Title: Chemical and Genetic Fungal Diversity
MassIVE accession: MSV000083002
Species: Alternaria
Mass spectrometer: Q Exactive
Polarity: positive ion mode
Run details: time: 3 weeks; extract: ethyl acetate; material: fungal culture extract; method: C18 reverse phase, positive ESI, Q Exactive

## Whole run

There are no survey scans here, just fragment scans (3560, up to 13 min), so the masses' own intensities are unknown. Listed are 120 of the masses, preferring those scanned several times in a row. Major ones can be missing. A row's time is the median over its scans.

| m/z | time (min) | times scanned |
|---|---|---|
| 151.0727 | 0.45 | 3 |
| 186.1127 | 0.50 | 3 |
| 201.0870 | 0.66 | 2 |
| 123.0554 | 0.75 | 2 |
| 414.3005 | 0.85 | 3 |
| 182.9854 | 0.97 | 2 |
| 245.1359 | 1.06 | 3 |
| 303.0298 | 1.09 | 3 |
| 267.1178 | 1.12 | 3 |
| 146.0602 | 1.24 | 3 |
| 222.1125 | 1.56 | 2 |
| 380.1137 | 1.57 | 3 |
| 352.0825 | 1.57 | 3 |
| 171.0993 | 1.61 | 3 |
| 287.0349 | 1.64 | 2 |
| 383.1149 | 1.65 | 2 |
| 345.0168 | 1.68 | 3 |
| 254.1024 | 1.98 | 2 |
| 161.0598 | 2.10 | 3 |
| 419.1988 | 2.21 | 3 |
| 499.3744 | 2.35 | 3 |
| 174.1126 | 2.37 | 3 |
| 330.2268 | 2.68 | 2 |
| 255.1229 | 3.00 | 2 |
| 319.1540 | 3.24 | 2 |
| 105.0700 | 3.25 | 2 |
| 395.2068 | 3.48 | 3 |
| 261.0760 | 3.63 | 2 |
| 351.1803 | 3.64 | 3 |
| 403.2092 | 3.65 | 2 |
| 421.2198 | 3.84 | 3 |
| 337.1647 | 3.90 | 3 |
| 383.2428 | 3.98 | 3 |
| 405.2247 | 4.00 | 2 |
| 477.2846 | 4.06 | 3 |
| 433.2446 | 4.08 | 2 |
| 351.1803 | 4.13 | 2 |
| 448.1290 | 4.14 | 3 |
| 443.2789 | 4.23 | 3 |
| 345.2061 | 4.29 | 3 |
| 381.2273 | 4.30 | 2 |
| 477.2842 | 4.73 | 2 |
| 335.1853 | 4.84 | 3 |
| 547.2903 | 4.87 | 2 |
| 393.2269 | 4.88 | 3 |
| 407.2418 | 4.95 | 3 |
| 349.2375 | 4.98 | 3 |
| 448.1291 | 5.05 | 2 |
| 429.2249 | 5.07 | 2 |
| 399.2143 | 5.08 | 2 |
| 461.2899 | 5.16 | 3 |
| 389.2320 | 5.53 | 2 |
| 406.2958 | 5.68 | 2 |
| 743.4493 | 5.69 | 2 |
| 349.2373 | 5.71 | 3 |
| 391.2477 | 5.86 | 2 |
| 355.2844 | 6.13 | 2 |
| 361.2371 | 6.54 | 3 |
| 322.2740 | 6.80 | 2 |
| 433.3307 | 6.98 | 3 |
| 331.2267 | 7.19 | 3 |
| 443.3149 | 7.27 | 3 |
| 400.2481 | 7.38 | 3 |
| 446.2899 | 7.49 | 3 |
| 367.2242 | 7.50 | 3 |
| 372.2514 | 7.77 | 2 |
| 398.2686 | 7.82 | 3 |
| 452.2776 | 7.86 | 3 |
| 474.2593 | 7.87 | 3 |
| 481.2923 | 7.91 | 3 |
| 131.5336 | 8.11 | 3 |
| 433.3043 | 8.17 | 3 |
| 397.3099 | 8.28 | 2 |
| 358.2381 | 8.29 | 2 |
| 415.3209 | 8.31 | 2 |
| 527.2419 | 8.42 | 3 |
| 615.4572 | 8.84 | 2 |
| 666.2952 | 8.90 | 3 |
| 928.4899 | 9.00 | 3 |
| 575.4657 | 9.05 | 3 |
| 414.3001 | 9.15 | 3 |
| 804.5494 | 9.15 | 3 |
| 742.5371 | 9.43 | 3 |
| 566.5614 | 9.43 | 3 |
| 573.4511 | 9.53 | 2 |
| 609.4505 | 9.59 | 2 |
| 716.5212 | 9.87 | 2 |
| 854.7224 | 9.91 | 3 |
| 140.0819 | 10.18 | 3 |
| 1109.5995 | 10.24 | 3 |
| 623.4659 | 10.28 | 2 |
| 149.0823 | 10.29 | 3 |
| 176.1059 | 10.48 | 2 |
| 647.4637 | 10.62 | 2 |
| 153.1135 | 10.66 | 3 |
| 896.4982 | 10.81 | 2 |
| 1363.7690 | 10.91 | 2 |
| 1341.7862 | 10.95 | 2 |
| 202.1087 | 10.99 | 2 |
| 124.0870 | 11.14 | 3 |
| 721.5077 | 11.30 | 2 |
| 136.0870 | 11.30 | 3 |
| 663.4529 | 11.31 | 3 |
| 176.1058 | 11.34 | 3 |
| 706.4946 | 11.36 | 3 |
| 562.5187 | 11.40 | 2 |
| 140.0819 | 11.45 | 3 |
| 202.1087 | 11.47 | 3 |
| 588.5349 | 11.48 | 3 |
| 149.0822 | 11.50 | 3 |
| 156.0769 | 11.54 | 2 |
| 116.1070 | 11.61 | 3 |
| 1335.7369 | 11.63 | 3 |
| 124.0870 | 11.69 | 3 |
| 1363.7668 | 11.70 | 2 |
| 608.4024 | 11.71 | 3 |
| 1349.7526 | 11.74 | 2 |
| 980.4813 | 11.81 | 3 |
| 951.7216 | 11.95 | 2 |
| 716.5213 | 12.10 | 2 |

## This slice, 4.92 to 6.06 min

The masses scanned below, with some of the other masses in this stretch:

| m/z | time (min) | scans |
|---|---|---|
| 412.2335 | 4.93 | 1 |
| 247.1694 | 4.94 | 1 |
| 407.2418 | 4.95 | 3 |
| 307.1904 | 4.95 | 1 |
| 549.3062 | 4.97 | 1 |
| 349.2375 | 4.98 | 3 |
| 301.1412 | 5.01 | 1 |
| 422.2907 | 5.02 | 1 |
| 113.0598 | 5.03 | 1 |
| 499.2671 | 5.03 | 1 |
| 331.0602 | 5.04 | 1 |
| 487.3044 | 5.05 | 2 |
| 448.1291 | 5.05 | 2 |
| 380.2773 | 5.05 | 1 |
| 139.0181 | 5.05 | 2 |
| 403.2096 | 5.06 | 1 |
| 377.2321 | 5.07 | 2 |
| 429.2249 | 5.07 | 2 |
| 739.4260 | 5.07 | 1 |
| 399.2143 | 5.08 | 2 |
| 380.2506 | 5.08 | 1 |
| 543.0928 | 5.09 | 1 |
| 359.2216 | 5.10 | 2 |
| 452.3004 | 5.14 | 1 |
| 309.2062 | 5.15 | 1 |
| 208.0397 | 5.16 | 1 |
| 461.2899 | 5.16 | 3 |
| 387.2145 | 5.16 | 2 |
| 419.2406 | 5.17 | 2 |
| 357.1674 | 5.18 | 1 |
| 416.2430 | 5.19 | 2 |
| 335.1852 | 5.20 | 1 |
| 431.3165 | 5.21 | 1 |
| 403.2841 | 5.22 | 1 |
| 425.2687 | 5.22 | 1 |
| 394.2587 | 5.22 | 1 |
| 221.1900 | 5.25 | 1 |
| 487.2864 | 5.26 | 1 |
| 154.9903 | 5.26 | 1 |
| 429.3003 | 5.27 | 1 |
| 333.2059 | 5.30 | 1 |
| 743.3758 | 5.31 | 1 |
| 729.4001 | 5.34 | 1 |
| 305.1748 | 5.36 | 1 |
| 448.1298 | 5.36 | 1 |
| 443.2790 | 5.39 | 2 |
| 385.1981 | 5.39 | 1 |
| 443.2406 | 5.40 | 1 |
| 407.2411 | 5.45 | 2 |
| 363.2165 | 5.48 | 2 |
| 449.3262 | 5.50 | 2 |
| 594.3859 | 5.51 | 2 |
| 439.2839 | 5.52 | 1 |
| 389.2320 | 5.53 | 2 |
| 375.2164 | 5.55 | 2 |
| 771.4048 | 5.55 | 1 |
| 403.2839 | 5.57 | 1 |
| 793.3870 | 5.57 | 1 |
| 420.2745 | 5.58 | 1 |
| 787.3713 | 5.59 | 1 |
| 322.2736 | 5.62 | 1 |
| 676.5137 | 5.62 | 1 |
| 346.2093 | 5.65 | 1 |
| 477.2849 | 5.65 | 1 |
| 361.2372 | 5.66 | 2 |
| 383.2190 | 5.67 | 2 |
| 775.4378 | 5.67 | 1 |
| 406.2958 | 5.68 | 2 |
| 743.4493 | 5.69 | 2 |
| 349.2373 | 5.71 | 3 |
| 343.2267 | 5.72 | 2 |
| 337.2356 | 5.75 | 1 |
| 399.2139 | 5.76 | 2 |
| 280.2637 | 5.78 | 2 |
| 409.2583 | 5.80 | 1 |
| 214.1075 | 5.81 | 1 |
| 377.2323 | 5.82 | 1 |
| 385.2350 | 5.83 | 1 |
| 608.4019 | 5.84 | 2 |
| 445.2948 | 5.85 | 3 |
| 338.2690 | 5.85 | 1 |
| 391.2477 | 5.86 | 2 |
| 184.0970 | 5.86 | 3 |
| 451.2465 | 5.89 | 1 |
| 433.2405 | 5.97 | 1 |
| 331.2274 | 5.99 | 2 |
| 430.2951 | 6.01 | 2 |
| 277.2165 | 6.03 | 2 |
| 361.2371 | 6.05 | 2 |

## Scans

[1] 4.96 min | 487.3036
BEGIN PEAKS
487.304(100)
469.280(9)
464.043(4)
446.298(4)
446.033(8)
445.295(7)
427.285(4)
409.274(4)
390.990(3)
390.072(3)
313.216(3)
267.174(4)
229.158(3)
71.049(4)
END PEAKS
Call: Tentative composition C29H43O6+. A better scan would help confirm this. Confidence 0.66.
Fragment ions:
- 487.304 precursor
- 445.295 C27H41O5+ (loss of C2H2O)
- 427.285 C27H39O4+ (loss of C2H4O2)
- 409.274 C27H37O3+ (loss of C2H6O3)
- 313.216 C21H29O2+
- 267.174 C19H23O+
- 229.158 C16H21O+
- 71.049 C4H7O+

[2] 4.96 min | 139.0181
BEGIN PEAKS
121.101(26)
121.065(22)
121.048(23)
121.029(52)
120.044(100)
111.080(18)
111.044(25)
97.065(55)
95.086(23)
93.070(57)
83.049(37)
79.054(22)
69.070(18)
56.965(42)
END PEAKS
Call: Probably not a sample metabolite as such: calcium adduct ion, CaC4H7N2O+. A better scan would help confirm this. Confidence 0.77.

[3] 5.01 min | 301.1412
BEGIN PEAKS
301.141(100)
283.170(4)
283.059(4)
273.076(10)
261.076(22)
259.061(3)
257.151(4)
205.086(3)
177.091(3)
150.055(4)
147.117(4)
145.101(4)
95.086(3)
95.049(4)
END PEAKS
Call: Tentative composition C16H22NaO4+. A better scan would help confirm this.

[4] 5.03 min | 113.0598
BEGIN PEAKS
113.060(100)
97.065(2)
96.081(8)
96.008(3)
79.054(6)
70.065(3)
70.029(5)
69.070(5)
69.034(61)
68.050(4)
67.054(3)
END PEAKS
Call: [M+H-H2O]+ of C6H10O3; best candidate, uncertain: (Hydroxyethyl)methacrylate, C=C(C)C(=O)OCCO. Confidence 0.67.
Fragment ions:
- 113.060 precursor
- 69.070 C5H9+ (loss of CO2)
- 69.034 C4H5O+ (loss of C2H4O)
- 67.054 C5H7+ (loss of CH2O2)
Candidates for C6H10O3 [M+H-H2O]+, with the chance of each:
- (Hydroxyethyl)methacrylate, C=C(C)C(=O)OCCO 0.67
- none of these 0.33

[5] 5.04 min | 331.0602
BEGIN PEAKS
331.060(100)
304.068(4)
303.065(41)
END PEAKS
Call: Tentative composition C20H11O5+. Confidence 0.78.
Fragment ions:
- 331.060 precursor
- 303.065 C19H11O4+ (loss of CO)
Candidates for C20H10O5 [M+H]+, with the chance of each:
- O=C1C(O)=c2c(c3ccc(=O)c4c(O)ccc2c4-3)-c2cccc(O)c21 0.25
- none of these 0.75

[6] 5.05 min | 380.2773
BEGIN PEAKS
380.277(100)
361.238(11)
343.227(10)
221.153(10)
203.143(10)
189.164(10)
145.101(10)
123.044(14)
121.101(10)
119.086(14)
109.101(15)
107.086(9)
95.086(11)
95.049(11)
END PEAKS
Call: Fragments with one fitting formula: 145.101 C11H13+, 123.044 C7H7O2+, 119.086 C9H11+, 109.101 C8H13+, 107.086 C8H11+, 95.086 C7H11+, 95.049 C6H7O+.

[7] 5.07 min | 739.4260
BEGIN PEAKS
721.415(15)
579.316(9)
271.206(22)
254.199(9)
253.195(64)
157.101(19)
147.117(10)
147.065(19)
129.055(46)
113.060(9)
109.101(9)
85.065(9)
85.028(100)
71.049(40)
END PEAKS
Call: Tentatively CC1OC(OC2C(OC3CCC4(C)C(=CCC5C4CCC4(C)C5CC5OC6(CCC(CO)CO6)C(C)C54)C3)OC(CO)C(O)C2O)C(O)C(O)C1O or a related isomer (C39H62O13, [M+H]+). Confidence 0.52. Likely class: Steroids and steroid derivatives.
Fragment ions:
- 721.415 C39H61O12+ (loss of H2O)
- 579.316 C31H47O10+
- 271.206 C19H27O+
- 253.195 C19H25+
- 157.101 C12H13+
- 147.117 C11H15+
- 147.065 C6H11O4+
- 129.055 C6H9O3+
- 113.060 C6H9O2+
- 109.101 C8H13+
- 85.065 C5H9O+
- 85.028 C4H5O2+
- 71.049 C4H7O+

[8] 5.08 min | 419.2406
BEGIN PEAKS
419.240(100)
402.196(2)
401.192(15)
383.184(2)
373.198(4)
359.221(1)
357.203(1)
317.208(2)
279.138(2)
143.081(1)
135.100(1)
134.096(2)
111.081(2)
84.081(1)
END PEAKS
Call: Ion formula C22H36NaO6+; adduct and structure open. A better scan would help confirm this.

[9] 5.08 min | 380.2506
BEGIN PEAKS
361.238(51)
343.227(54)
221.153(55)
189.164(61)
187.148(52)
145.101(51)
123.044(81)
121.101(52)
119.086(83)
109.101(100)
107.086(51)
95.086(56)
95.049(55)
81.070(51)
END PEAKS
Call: C22H35O5+; most likely C22H34O5 as [M+H]+. No structure assigned. The selected precursor is its M+1 isotope peak. Confidence 0.71.

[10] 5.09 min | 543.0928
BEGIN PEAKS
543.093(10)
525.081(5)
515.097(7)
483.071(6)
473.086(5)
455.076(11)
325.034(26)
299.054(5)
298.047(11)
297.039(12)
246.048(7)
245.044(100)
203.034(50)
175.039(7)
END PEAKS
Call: C29H19O11+; most likely C29H18O11 as [M+H]+. No structure assigned. Confidence 0.89.
Fragment ions:
- 543.093 precursor
- 525.081 C29H17O10+ (loss of H2O)
- 515.097 C28H19O10+ (loss of CO)
- 483.071 C27H15O9+ (loss of C2H4O2)
- 473.086 C26H17O9+ (loss of C3H2O2)
- 455.076 C26H15O8+ (loss of C3H4O3)
- 325.034 C17H9O7+
- 298.047 C16H10O6+•
- 297.039 C16H9O6+
- 245.044 C13H9O5+
- 203.034 C11H7O4+
- 175.039 C10H7O3+

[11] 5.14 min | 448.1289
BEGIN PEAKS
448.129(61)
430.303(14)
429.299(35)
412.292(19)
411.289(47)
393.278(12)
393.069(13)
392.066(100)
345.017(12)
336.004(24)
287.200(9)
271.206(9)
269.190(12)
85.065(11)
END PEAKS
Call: Mass differences fit C4H8 to 392.066. Fragments with one fitting formula: 85.065 C5H9O+.

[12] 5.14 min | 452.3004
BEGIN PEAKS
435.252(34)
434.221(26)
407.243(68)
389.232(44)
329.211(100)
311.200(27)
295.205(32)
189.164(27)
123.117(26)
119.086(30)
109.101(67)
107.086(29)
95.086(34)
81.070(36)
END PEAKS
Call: C25H42NO6+; most likely C25H38O6 as [M+NH4]+. No structure assigned. Confidence 0.77.
Fragment ions:
- 407.243 C23H35O6+ (loss of C2H7N)
- 389.232 C23H33O5+
- 189.164 C14H21+
- 123.117 C9H15+
- 119.086 C9H11+
- 109.101 C8H13+
- 107.086 C8H11+
- 95.086 C7H11+
- 81.070 C6H9+

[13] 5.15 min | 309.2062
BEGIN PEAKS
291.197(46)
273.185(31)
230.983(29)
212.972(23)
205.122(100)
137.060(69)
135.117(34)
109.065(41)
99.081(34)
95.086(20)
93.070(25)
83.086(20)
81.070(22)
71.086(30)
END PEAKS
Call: Tentatively the lipid FA 18:4;O2 (C18H28O4, [M+H]+). Confidence 0.50.
Fragment ions:
- 273.185 C18H25O2+ (loss of 2 H2O)
- 205.122 C13H17O2+
- 137.060 C8H9O2+
- 135.117 C10H15+
- 109.065 C7H9O+
- 99.081 C6H11O+
- 95.086 C7H11+
- 93.070 C7H9+
- 83.086 C6H11+
- 81.070 C6H9+
- 71.086 C5H11+

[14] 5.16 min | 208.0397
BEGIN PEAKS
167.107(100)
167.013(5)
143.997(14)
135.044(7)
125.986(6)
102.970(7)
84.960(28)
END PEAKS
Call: Probably not a sample metabolite as such: calcium adduct ion, CaC7H10N3O2+. Confidence 0.53.

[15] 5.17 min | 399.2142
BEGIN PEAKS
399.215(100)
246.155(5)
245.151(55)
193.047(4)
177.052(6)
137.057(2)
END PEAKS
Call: C22H32NaO5+; most likely C22H32O5 as [M+Na]+. No structure assigned. Confidence 0.90.
Fragment ions:
- 399.215 precursor
- 245.151 C14H22NaO2+
- 193.047 C8H10NaO4+
- 177.052 C8H10NaO3+
- 137.057 C6H10NaO2+

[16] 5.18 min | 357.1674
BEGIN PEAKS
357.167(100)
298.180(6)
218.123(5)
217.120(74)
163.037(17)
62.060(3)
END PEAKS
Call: C19H26NaO5+; most likely C19H26O5 as [M+Na]+. No structure assigned. Confidence 0.87.
Fragment ions:
- 357.167 precursor
- 217.120 C12H18NaO2+
- 163.037 C7H8NaO3+

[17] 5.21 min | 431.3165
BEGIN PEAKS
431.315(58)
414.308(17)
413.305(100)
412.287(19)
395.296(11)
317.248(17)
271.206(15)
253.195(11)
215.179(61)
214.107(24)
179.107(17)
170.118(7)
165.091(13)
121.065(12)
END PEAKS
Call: C27H43O4+; most likely C27H42O4 as [M+H]+. No structure assigned. Confidence 0.73.
Fragment ions:
- 431.315 precursor
- 413.305 C27H41O3+ (loss of H2O)
- 395.296 C27H39O2+ (loss of 2 H2O)
- 317.248 C21H33O2+
- 271.206 C19H27O+
- 253.195 C19H25+
- 215.179 C16H23+
- 179.107 C11H15O2+
- 165.091 C10H13O2+
- 121.065 C8H9O+
Candidates for C27H42O4 [M+H]+, with the chance of each:
- Hecogenin, CC1CCC2(OC1)OC1CC3C4CCC5CC(O)CCC5(C)C4CC(=O)C3(C)C1C2C 0.08
- CC1CCC2(OC1)OC1CC3C4CCC5CCCCC5(C)C4CC(=O)C3(C)C1C2CO 0.05
- CC1CCC2(OC1)OC1C(=O)C3C4CCC5CCCCC5(C)C4CCC3(C)C1C2CO 0.05
- CC1CCC2(OC1)OC1CC3C4CCC5CC(O)CCC5(C)C4C(=O)CC3(C)C1C2C 0.05
- CC1CCC2(OC1)OC1CC3C4CCC5CCCCC5(C)C4C(=O)CC3(C)C1C2CO 0.04
- none of these 0.73

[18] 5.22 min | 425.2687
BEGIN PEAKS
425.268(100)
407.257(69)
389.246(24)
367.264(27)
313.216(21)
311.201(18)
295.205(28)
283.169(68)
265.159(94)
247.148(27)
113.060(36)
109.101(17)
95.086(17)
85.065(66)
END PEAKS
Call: Tentative composition C27H37O4+. Confidence 0.83.
Fragment ions:
- 425.268 precursor
- 367.264 C25H35O2+ (loss of C2H2O2)
- 313.216 C21H29O2+
- 311.201 C21H27O2+
- 295.205 C21H27O+
- 283.169 C19H23O2+
- 265.159 C19H21O+
- 247.148 C19H19+
- 113.060 C6H9O2+
- 109.101 C8H13+
- 95.086 C7H11+
- 85.065 C5H9O+

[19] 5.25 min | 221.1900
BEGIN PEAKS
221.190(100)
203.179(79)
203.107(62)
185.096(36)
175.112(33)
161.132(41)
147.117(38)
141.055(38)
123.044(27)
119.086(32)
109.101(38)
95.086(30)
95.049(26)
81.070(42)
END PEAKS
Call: C15H25O+; most likely C15H24O as [M+H]+. No structure assigned. Confidence 0.79.
Fragment ions:
- 221.190 precursor
- 203.179 C15H23+ (loss of H2O)
- 161.132 C12H17+ (loss of C3H8O)
- 147.117 C11H15+ (loss of C4H10O)
- 119.086 C9H11+
- 109.101 C8H13+
- 95.086 C7H11+
- 95.049 C6H7O+
- 81.070 C6H9+

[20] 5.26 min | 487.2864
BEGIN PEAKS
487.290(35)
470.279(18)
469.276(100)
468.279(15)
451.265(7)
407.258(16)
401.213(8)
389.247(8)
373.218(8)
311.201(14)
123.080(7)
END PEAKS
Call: Mass differences fit H2O to 469.276. Fragments with one fitting formula: 123.080 C8H11O+.

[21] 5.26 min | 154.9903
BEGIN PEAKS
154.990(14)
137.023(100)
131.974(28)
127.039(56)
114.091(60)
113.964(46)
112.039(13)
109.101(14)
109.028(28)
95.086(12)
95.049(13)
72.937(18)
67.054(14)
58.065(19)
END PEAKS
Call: Probably not a sample metabolite as such: iron adduct ion, FeC4H7N2O+. A better scan would help confirm this. Confidence 0.91.

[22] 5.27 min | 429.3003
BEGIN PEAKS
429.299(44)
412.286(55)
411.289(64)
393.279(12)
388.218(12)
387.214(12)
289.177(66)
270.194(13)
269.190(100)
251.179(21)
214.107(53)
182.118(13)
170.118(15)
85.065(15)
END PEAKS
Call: C27H41O4+; most likely C27H40O4 as [M+H]+. No structure assigned. A better scan would help confirm this. Confidence 0.92.
Fragment ions:
- 429.299 precursor
- 411.289 C27H39O3+ (loss of H2O)
- 393.279 C27H37O2+ (loss of 2 H2O)
- 269.190 C19H25O+
- 251.179 C19H23+
- 85.065 C5H9O+
Candidates for C27H40O4 [M+H]+, with the chance of each:
- CC1C2C(CC3C4CCC5=CC(=O)CCC5(C)C4CCC32C)OC12CCC(C)(CO)O2 (in silico) 0.05
- CC1C2C(CC3C4CC=C5CC(=O)CCC5(C)C4CCC32C)OC12CCC(C)(O)CO2 0.04
- CC(CCC1OC2CC3C4CCC5=CC(=O)CCC5(C)C4CCC3(C)C2C1C)C(=O)O 0.03
- none of these 0.88

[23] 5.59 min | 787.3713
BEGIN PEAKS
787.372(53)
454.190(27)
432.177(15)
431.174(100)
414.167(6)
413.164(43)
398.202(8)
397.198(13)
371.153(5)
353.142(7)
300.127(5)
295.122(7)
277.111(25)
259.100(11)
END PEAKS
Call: Tentative composition C42H62Cl2NaO8+. This ion alone may not settle the call. Confidence 0.51.
Fragment ions:
- 787.372 precursor
- 353.142 C18H28Cl2NaO+
- 277.111 C14H23Cl2O+

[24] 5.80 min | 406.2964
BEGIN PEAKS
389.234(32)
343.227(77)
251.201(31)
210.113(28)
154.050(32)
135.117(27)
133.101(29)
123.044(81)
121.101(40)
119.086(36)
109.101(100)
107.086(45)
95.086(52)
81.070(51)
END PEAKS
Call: Ion formula C24H40NO4+; adduct and structure open. Confidence 0.99.
Fragment ions:
- 343.227 C22H31O3+
- 251.201 C16H27O2+
- 210.113 C11H16NO3+
- 154.050 C7H8NO3+
- 135.117 C10H15+
- 133.101 C10H13+
- 123.044 C7H7O2+
- 119.086 C9H11+
- 109.101 C8H13+
- 107.086 C8H11+
- 95.086 C7H11+
- 81.070 C6H9+

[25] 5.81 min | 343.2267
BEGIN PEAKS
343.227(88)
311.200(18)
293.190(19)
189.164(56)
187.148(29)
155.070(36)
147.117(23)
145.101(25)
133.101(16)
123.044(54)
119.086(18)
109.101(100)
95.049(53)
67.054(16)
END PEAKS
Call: Ion formula C22H31O3+; adduct and structure open. Confidence 1.00. Likely class: Prenol lipids.
Fragment ions:
- 343.227 precursor
- 311.200 C21H27O2+ (loss of CH4O)
- 293.190 C21H25O+
- 189.164 C14H21+
- 187.148 C14H19+
- 155.070 C8H11O3+
- 147.117 C11H15+
- 145.101 C11H13+
- 133.101 C10H13+
- 123.044 C7H7O2+
- 119.086 C9H11+
- 109.101 C8H13+
- 95.049 C6H7O+
- 67.054 C5H7+

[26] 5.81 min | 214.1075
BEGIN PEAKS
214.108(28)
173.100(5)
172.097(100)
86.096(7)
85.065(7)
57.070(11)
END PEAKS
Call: Ion formula C10H16NO4+; adduct and structure open. Confidence 1.00.
Fragment ions:
- 214.108 precursor
- 172.097 C8H14NO3+ (loss of C2H2O)
- 86.096 C5H12N+
- 85.065 C5H9O+
- 57.070 C4H9+

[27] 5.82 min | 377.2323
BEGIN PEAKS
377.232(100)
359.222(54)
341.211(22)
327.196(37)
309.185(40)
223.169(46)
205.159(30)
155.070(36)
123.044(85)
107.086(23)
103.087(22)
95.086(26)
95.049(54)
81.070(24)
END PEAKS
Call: Ion formula C22H33O5+; adduct and structure open. Confidence 1.00. Likely class: Prenol lipids.
Fragment ions:
- 377.232 precursor
- 359.222 C22H31O4+ (loss of H2O)
- 341.211 C22H29O3+ (loss of 2 H2O)
- 327.196 C21H27O3+
- 309.185 C21H25O2+
- 223.169 C14H23O2+
- 205.159 C14H21O+
- 155.070 C8H11O3+
- 123.044 C7H7O2+
- 107.086 C8H11+
- 95.086 C7H11+
- 95.049 C6H7O+
- 81.070 C6H9+

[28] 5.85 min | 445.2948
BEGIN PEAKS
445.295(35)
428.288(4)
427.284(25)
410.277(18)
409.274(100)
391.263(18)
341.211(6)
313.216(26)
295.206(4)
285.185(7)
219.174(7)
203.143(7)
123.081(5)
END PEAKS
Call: Ion formula C27H41O5+; adduct and structure open. Confidence 1.00.
Fragment ions:
- 445.295 precursor
- 427.284 C27H39O4+ (loss of H2O)
- 409.274 C27H37O3+ (loss of 2 H2O)
- 391.263 C27H35O2+ (loss of 3 H2O)
- 341.211 C22H29O3+
- 313.216 C21H29O2+
- 295.206 C21H27O+
- 285.185 C19H25O2+
- 219.174 C15H23O+
- 203.143 C14H19O+
- 123.081 C8H11O+

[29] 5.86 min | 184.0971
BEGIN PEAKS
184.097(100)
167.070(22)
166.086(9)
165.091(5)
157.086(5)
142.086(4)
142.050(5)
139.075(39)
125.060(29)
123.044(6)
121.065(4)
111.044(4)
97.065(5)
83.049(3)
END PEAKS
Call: C9H14NO3+; most likely C9H13NO3 as [M+H]+. No structure assigned. Confidence 0.90.
Fragment ions:
- 184.097 precursor
- 167.070 C9H11O3+ (loss of NH3)
- 166.086 C9H12NO2+ (loss of H2O)
- 157.086 C8H13O3+ (loss of HCN)
- 142.086 C7H12NO2+ (loss of C2H2O)
- 142.050 C6H8NO3+ (loss of C3H6)
- 139.075 C8H11O2+ (loss of CH3NO)
- 125.060 C7H9O2+ (loss of C2H5NO)
- 123.044 C7H7O2+ (loss of C2H7NO)
- 121.065 C8H9O+ (loss of CH5NO2)
- 111.044 C6H7O2+ (loss of C3H7NO)
- 97.065 C6H9O+ (loss of C3H5NO2)
- 83.049 C5H7O+
Candidates for C9H13NO3 [M+H]+, with the chance of each:
- 3-Aipta, CC(=O)C1=C(O)C(C(C)C)NC1=O 0.15
- none of these 0.85

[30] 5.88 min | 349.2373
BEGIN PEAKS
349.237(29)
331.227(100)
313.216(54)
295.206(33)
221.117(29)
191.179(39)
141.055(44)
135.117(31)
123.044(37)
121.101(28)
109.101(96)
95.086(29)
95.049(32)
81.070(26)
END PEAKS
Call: C21H33O4+; most likely C21H32O4 as [M+H]+. No structure assigned. Confidence 0.95. Likely class: Prenol lipids.
Fragment ions:
- 349.237 precursor
- 331.227 C21H31O3+ (loss of H2O)
- 313.216 C21H29O2+ (loss of 2 H2O)
- 295.206 C21H27O+ (loss of 3 H2O)
- 221.117 C13H17O3+
- 191.179 C14H23+
- 141.055 C7H9O3+
- 135.117 C10H15+
- 123.044 C7H7O2+
- 109.101 C8H13+
- 95.086 C7H11+
- 95.049 C6H7O+
- 81.070 C6H9+

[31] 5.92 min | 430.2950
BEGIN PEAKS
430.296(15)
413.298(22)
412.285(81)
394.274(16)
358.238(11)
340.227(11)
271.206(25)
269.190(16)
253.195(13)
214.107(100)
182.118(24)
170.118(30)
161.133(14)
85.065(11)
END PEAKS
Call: C26H39NO4, [M+H]+: CCC(C)c1c(O)c(C(=O)C2C3C(C)CC(C)CC3C=CC2C2(C)OC2C)c(O)n1C or an isomer (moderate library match).
Fragment ions:
- 430.296 precursor
- 412.285 C26H38NO3+ (loss of H2O)
- 394.274 C26H36NO2+ (loss of 2 H2O)
- 358.238 C22H32NO3+ (loss of C4H8O)
- 340.227 C22H30NO2+ (loss of C4H10O2)
- 214.107 C10H16NO4+
- 182.118 C10H16NO2+
- 170.118 C9H16NO2+
- 161.133 C12H17+

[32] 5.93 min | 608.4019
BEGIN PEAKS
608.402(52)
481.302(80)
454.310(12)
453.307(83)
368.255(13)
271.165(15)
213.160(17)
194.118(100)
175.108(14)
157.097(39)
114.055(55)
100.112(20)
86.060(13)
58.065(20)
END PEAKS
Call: C31H54N5O7+; most likely C31H53N5O7 as [M+H]+. No structure assigned. Confidence 1.00. Likely class: Peptidomimetics.
Fragment ions:
- 608.402 precursor
- 481.302 C24H41N4O6+
- 453.307 C23H41N4O5+
- 368.255 C19H34N3O4+
- 271.165 C13H23N2O4+
- 213.160 C11H21N2O2+
- 194.118 C11H16NO2+
- 175.108 C7H15N2O3+
- 157.097 C7H13N2O2+
- 114.055 C5H8NO2+
- 100.112 C6H14N+
- 86.060 C4H8NO+
- 58.065 C3H8N+
Candidates for C31H53N5O7 [M+H]+, with the chance of each:
- CCC(C)C1NC(=O)C2CCCN2C(=O)C(C(C)CC)OC(=O)CCNC(=O)C(C)N(C)C(=O)C(C(C)CC)N(C)C1=O 0.07
- CCC(C)C1N=C(O)C2CCCN2C(=O)C(CC(C)C)OC(=O)CCN=C(O)C(C)N(C)C(=O)C(C(C)CC)N(C)C1=O 0.06
- none of these 0.87

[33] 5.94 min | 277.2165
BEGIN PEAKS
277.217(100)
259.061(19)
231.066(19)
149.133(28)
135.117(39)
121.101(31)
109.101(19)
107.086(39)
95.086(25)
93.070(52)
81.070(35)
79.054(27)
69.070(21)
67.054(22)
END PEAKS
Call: Ion formula C18H29O2+; adduct and structure open. Confidence 1.00.
Fragment ions:
- 277.217 precursor
- 149.133 C11H17+
- 135.117 C10H15+
- 109.101 C8H13+
- 107.086 C8H11+
- 95.086 C7H11+
- 93.070 C7H9+
- 81.070 C6H9+
- 79.054 C6H7+
- 69.070 C5H9+
- 67.054 C5H7+

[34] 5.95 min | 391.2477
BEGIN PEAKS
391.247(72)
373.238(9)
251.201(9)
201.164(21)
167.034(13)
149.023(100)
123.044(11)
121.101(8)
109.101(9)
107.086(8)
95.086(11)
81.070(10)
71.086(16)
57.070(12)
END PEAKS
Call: C23H35O5+; most likely C23H34O5 as [M+H]+. No structure assigned. Confidence 0.87.
Fragment ions:
- 391.247 precursor
- 373.238 C23H33O4+ (loss of H2O)
- 251.201 C16H27O2+
- 201.164 C15H21+
- 167.034 C8H7O4+
- 149.023 C8H5O3+
- 123.044 C7H7O2+
- 109.101 C8H13+
- 107.086 C8H11+
- 95.086 C7H11+
- 81.070 C6H9+
- 71.086 C5H11+
- 57.070 C4H9+

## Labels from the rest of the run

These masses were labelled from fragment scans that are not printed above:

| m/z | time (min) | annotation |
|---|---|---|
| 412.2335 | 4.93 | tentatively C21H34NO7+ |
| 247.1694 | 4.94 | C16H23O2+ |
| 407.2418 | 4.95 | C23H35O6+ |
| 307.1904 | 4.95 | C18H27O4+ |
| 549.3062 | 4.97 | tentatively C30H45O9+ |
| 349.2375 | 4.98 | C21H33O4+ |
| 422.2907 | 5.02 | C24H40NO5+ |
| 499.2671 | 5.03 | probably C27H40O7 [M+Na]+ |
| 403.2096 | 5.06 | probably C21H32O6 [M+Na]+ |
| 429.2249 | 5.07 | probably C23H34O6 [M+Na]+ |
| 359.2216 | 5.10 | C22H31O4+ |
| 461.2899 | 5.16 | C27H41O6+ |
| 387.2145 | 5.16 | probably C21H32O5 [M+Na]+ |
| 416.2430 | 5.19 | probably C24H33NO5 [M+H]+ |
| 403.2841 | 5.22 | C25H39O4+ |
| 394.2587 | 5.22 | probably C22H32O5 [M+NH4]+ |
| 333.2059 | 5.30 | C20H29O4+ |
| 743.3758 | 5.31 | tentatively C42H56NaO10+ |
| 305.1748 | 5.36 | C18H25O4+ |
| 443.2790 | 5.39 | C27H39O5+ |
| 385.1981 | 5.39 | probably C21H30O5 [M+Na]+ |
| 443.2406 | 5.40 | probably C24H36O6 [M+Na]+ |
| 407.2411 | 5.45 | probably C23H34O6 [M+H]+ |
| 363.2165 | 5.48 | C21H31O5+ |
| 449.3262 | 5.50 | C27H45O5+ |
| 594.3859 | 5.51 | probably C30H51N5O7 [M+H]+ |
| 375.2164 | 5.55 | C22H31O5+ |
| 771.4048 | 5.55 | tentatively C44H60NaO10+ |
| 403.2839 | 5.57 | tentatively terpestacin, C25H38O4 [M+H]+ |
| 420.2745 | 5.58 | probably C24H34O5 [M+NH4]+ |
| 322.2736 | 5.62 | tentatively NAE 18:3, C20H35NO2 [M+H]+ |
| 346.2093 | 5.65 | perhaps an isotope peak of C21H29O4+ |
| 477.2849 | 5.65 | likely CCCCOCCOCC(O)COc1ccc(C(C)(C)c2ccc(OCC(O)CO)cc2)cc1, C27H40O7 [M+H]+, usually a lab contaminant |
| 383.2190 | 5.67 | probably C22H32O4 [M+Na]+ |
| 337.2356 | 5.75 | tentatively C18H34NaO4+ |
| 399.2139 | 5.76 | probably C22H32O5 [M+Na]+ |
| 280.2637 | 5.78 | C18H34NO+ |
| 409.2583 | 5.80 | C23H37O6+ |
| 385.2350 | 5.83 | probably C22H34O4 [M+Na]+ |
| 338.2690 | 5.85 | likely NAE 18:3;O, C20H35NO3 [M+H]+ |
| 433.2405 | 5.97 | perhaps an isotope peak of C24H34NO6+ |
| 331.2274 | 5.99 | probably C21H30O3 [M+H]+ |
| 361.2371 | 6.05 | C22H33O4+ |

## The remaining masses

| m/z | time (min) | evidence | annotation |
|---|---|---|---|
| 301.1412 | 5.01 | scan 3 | tentatively C16H22NaO4+ |
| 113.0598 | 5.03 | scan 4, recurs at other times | tentatively (Hydroxyethyl)methacrylate, C6H10O3 [M+H-H2O]+, usually a lab contaminant (perhaps background, or a peak's tail) |
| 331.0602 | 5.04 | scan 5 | tentatively C20H11O5+ |
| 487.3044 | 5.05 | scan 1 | tentatively C29H43O6+ |
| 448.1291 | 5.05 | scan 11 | no label |
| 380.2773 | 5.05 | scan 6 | no label |
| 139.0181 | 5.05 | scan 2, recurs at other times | probably a calcium adduct ion (perhaps background, or a peak's tail) |
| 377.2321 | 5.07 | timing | probably [M+H]+ of the molecule that gives 399.2143 (C22H32O5) |
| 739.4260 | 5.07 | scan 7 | tentatively CC1OC(OC2C(OC3CCC4(C)C(=CCC5C4CCC4(C)C5CC5OC6(CCC(CO)CO6)C(C)C54)C3)OC(CO)C(O)C2O)C(O)C(O)C1O or an isomer, C39H62O13 [M+H]+ |
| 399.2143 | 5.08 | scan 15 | probably C22H32O5 [M+Na]+ |
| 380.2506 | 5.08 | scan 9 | perhaps an isotope peak of C22H35O5+ |
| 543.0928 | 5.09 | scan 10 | probably C29H18O11 [M+H]+ |
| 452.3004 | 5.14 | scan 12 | probably C25H38O6 [M+NH4]+ |
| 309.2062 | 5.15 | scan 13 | tentatively FA 18:4;O2, C18H28O4 [M+H]+ |
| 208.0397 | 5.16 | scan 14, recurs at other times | probably a calcium adduct ion (perhaps background, or a peak's tail) |
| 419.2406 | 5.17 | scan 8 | probably C22H36NaO6+ |
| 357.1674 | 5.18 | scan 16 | probably C19H26O5 [M+Na]+ |
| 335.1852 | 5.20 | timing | probably [M+H]+ of the molecule that gives 357.1674 (C19H26O5) |
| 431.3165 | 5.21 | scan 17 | probably C27H42O4 [M+H]+ |
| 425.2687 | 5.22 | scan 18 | tentatively C27H37O4+ |
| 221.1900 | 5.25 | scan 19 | probably C15H24O [M+H]+ |
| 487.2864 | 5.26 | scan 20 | no label |
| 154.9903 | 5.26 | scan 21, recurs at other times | probably an iron adduct ion (perhaps background, or a peak's tail) |
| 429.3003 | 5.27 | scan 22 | probably C27H40O4 [M+H]+ |
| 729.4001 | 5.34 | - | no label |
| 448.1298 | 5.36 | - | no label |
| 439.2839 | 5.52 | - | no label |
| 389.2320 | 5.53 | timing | probably [M+H-H2O]+ of the molecule that gives 407.2411 (C23H34O6) |
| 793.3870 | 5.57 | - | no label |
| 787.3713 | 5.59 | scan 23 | tentatively C42H62Cl2NaO8+ |
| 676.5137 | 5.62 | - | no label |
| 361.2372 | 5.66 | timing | probably [M+H]+ of the molecule that gives 383.2190 (C22H32O4) |
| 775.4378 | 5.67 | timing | probably [2M+Na]+ of the molecule that gives 399.2139 (C22H32O5) |
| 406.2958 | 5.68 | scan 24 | C24H40NO4+ |
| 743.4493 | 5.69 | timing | probably [2M+Na]+ of the molecule that gives 383.2190 (C22H32O4) |
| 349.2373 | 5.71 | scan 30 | probably C21H32O4 [M+H]+ |
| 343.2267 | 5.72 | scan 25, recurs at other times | C22H31O3+ (perhaps background, or a peak's tail) |
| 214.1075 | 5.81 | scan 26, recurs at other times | C10H16NO4+ (perhaps background, or a peak's tail) |
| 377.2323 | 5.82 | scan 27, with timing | probably [M+H]+ of the molecule that gives 399.2139 (C22H32O5) |
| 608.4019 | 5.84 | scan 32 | probably C31H53N5O7 [M+H]+ |
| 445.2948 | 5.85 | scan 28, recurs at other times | C27H41O5+ (perhaps background, or a peak's tail) |
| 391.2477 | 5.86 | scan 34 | probably C23H34O5 [M+H]+ |
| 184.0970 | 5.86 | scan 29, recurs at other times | probably C9H13NO3 [M+H]+ (perhaps background, or a peak's tail) |
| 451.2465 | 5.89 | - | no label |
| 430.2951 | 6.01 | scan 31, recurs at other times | tentatively CCC(C)c1c(O)c(C(=O)C2C3C(C)CC(C)CC3C=CC2C2(C)OC2C)c(O)n1C or an isomer, C26H39NO4 [M+H]+ (perhaps background, or a peak's tail) |
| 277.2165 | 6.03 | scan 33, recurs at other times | C18H29O2+ (perhaps background, or a peak's tail) |

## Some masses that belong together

- At 5.08 min, 2 masses probably come from one molecule, C22H32O5: 399.2143 [M+Na]+ and 377.2321 [M+H]+.
- At 5.18 min, 2 masses probably come from one molecule, C19H26O5: 357.1674 [M+Na]+ and 335.1852 [M+H]+.
- At 5.45 min, 2 masses probably come from one molecule, C23H34O6: 407.2411 [M+H]+ and 389.2320 [M+H-H2O]+.
- At 5.67 min, 3 masses probably come from one molecule, C22H32O4: 383.2190 [M+Na]+, 361.2372 [M+H]+ and 743.4493 [2M+Na]+.
- At 5.76 min, 3 masses probably come from one molecule, C22H32O5: 399.2139 [M+Na]+, 377.2323 [M+H]+ and 775.4378 [2M+Na]+.